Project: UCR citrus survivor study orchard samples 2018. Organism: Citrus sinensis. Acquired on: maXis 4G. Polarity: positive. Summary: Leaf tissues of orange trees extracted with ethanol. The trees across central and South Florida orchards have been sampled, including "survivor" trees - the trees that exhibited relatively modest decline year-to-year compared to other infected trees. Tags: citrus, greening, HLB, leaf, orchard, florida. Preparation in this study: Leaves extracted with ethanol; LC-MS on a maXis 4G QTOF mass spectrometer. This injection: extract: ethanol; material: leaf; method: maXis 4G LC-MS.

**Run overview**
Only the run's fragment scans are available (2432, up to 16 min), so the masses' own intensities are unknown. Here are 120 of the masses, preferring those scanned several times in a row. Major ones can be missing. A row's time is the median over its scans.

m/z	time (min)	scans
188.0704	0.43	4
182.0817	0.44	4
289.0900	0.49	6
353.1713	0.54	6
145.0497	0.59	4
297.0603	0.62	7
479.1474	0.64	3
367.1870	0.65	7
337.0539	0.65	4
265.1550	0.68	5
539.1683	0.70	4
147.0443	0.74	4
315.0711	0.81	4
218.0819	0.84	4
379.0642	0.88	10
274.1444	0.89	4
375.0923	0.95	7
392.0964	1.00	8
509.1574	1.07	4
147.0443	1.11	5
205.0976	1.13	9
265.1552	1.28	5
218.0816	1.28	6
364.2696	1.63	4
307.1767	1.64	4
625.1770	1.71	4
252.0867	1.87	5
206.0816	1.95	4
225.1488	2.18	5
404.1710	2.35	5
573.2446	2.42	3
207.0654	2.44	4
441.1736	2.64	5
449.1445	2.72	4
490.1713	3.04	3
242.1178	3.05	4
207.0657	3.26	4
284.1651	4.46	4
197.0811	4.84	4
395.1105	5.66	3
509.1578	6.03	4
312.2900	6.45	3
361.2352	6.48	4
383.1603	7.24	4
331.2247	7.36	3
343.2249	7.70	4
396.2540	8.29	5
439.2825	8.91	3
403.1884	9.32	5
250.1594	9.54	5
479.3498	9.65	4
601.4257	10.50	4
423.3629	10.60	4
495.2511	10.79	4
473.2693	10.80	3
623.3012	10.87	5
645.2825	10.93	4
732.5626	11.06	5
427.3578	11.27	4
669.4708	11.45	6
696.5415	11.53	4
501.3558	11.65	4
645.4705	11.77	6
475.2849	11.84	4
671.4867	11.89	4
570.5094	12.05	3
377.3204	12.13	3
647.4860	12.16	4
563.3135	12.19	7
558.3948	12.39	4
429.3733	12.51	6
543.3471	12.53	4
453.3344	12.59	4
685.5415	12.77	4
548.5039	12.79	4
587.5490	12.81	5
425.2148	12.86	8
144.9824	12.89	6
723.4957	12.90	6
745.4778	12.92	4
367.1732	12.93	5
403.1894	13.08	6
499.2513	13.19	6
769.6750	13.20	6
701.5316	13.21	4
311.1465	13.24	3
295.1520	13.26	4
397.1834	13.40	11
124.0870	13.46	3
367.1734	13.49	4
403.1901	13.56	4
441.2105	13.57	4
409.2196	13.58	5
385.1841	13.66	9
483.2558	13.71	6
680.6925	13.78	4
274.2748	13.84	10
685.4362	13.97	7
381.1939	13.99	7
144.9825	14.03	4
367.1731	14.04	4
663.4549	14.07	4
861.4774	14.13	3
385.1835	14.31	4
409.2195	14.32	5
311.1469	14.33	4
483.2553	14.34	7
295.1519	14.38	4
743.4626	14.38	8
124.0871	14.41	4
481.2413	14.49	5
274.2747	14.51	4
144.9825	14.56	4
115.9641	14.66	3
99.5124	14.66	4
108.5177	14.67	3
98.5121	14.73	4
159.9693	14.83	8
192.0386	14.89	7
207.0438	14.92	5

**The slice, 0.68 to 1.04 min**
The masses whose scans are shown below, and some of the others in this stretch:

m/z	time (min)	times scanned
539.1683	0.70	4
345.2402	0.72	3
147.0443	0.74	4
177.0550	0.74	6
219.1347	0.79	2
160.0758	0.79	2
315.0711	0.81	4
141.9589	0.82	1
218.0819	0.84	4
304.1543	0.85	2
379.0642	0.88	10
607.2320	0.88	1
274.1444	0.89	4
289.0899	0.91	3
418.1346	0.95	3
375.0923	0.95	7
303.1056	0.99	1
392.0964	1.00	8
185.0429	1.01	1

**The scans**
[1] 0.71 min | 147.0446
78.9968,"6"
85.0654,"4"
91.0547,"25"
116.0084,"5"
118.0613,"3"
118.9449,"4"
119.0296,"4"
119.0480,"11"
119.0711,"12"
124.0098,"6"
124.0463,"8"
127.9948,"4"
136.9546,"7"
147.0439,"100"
Tentative composition C9H7O2+.

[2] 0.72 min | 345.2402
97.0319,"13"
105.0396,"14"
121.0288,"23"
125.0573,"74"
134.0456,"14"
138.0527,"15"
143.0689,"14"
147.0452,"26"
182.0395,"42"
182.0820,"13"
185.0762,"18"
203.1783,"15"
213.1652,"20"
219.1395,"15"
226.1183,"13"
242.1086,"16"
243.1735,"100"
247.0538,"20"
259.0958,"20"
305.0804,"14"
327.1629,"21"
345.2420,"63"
Tentative composition C20H34NaO3+. Much of the strong signal is not assigned to this ion.

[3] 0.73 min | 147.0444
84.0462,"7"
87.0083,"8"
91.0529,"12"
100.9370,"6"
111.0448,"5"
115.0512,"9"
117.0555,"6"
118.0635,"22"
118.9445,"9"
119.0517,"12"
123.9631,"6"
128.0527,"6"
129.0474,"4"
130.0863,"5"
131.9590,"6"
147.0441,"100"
Ion formula C9H7O2+; adduct and structure open. A better scan would help confirm this.

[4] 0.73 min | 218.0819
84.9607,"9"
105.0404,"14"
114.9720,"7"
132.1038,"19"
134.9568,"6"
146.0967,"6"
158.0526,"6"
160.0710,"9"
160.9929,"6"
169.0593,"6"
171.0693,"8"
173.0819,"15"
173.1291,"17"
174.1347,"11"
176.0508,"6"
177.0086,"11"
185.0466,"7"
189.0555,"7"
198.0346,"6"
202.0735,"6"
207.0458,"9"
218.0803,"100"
Ion formula C12H12NO3+; adduct and structure open. A better scan would help confirm this.

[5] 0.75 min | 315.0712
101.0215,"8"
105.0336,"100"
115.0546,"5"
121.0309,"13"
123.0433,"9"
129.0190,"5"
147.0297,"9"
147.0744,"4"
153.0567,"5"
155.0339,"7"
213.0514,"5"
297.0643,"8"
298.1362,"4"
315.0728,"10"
Ion C13H15O9+, likely [M+H]+ of C13H14O9; structure open. (p = 0.71).
Peak assignments:
315.0728 C13H15O9+ (precursor)
155.0339 C7H7O4+ (C6H8O5 lost)
147.0297 C5H7O5+ (C8H8O4 lost)
129.0190 C5H5O4+ (C8H10O5 lost)
123.0433 C7H7O2+ (C6H8O7 lost)
115.0546 C9H7+
105.0336 C7H5O+

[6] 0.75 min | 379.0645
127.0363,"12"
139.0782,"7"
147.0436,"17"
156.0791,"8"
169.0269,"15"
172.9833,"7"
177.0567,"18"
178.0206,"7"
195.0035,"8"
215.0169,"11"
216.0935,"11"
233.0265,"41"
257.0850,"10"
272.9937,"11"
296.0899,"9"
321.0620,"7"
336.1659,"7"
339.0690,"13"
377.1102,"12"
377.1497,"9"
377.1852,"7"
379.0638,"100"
Tentative composition C15H21Cl2N2O3S+. A better scan would help confirm this.

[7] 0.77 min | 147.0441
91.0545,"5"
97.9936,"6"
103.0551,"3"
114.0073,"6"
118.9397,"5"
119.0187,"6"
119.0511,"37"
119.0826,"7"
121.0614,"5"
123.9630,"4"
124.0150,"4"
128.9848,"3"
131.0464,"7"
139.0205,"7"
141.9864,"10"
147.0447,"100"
Ion formula C9H7O2+; adduct and structure open.

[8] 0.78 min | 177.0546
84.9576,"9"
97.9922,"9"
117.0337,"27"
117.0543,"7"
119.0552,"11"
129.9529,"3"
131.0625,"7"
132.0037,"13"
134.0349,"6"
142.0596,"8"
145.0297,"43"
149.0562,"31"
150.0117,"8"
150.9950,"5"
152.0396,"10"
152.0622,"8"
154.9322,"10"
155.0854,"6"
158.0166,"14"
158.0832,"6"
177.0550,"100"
Ion C10H9O3+, likely [M+H]+ of C10H8O3; structure open.

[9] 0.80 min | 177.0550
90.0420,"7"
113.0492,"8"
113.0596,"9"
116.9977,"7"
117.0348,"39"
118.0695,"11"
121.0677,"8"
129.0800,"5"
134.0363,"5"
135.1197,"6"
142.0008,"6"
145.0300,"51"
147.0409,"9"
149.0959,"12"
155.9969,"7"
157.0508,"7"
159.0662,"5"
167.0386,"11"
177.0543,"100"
Ion C10H9O3+, likely [M+H]+ of C10H8O3; structure open.

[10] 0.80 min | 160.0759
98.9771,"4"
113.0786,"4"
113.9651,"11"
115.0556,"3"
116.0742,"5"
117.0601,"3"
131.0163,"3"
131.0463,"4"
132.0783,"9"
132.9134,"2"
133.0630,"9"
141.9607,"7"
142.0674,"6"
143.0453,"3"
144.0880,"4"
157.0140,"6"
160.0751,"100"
Ion formula C10H10NO+; adduct and structure open.

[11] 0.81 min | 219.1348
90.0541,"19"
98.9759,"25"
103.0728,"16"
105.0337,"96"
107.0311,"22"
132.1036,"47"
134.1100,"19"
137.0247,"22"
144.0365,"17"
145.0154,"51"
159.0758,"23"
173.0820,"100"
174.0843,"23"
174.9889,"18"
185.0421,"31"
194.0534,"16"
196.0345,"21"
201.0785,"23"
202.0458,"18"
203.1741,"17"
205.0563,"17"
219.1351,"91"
Tentative composition C9H19N2O4+. A better scan would help confirm this.

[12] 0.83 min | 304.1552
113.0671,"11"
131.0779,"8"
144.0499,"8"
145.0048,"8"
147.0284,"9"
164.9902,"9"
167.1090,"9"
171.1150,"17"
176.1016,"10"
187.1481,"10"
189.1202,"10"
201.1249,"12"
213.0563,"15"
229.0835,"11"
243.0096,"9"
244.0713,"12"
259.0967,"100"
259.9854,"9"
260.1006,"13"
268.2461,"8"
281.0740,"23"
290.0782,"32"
Tentative composition C17H22NO4+. A better scan would help confirm this.

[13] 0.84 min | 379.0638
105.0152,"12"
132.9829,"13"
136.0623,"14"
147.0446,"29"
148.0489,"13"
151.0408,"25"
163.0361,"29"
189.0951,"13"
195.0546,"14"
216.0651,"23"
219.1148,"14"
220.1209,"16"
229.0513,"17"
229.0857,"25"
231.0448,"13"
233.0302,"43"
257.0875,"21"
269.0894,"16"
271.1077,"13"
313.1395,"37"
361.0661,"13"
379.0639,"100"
Tentative composition C15H16NaO10+. A better scan would help confirm this. Much of the strong signal is not assigned to this ion.

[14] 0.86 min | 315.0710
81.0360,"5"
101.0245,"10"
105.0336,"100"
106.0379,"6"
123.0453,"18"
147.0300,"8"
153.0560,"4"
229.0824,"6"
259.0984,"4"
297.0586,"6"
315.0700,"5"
Tentative composition C13H15O9+. Another ion of the same compound would help confirm this. (p = 0.71).
Peak assignments:
315.0700 C13H15O9+ (precursor)
105.0336 C7H5O+

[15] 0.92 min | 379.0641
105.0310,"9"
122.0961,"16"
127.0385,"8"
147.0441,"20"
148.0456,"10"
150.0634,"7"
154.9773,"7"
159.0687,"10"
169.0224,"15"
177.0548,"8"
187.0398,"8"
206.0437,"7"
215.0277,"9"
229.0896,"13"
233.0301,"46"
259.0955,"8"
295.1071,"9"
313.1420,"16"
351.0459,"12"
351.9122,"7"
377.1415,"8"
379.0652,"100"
Tentative composition C15H16NaO10+. A better scan would help confirm this.

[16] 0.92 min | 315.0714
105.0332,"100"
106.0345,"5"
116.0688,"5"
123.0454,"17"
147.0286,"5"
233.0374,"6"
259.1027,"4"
Tentative composition C13H15O9+. Another ion of the same compound would help confirm this. (p = 0.82).
Peak assignments:
147.0286 C5H7O5+ (C8H8O4 lost)
105.0332 C7H5O+

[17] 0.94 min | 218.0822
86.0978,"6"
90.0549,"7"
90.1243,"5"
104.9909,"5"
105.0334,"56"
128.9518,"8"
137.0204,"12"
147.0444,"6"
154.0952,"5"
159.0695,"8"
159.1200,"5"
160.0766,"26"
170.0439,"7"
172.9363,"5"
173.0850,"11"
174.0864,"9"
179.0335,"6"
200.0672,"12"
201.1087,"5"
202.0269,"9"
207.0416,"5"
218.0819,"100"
Tentative composition C12H12NO3+. A better scan would help confirm this.

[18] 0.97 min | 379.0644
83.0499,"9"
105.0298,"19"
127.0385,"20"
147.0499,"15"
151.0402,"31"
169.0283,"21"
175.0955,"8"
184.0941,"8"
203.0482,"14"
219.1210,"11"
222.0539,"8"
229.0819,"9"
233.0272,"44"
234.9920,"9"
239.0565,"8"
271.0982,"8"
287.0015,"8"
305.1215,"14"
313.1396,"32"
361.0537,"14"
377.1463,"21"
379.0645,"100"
Tentative composition C15H16NaO10+. A better scan would help confirm this.

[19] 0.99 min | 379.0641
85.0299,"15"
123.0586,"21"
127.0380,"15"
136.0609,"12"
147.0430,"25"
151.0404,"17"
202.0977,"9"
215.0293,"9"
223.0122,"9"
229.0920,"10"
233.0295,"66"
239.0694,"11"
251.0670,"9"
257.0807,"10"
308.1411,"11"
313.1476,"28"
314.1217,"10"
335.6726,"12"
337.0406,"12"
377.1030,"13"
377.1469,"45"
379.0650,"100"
Tentative composition C15H16NaO10+. A better scan would help confirm this.

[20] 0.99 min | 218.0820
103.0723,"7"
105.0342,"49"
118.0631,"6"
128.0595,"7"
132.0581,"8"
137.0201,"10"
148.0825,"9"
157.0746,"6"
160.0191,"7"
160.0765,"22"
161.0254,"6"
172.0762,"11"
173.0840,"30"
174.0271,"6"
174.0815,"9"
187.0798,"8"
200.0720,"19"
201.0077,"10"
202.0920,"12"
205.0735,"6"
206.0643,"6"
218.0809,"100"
Ion formula C12H12NO3+; adduct and structure open. A better scan would help confirm this.

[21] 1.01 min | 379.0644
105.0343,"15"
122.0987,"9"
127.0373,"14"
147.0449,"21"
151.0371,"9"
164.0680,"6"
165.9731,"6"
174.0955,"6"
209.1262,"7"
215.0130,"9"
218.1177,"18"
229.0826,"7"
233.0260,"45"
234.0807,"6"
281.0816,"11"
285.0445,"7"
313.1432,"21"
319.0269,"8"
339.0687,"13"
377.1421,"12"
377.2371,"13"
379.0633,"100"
Tentative composition C15H16NaO10+.

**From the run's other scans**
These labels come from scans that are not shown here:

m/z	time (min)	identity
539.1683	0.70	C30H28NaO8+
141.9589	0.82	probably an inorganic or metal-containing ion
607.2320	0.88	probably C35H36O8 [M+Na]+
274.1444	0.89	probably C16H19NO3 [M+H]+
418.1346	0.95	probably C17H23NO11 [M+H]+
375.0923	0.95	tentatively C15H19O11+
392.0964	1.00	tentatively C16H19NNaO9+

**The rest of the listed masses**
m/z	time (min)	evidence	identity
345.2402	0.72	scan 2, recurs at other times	tentatively C20H34NaO3+ (the spectrum may be mixed) (perhaps background, or a peak's tail)
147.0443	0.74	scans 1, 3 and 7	tentatively C9H7O2+
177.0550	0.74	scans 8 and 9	probably C10H8O3 [M+H]+
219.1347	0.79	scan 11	tentatively C9H19N2O4+
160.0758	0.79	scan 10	probably C10H10NO+
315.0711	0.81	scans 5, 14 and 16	probably C13H14O9 [M+H]+
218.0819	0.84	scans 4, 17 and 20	probably C12H12NO3+
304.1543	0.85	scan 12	tentatively C17H22NO4+
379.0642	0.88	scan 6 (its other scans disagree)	tentatively C15H21Cl2N2O3S+
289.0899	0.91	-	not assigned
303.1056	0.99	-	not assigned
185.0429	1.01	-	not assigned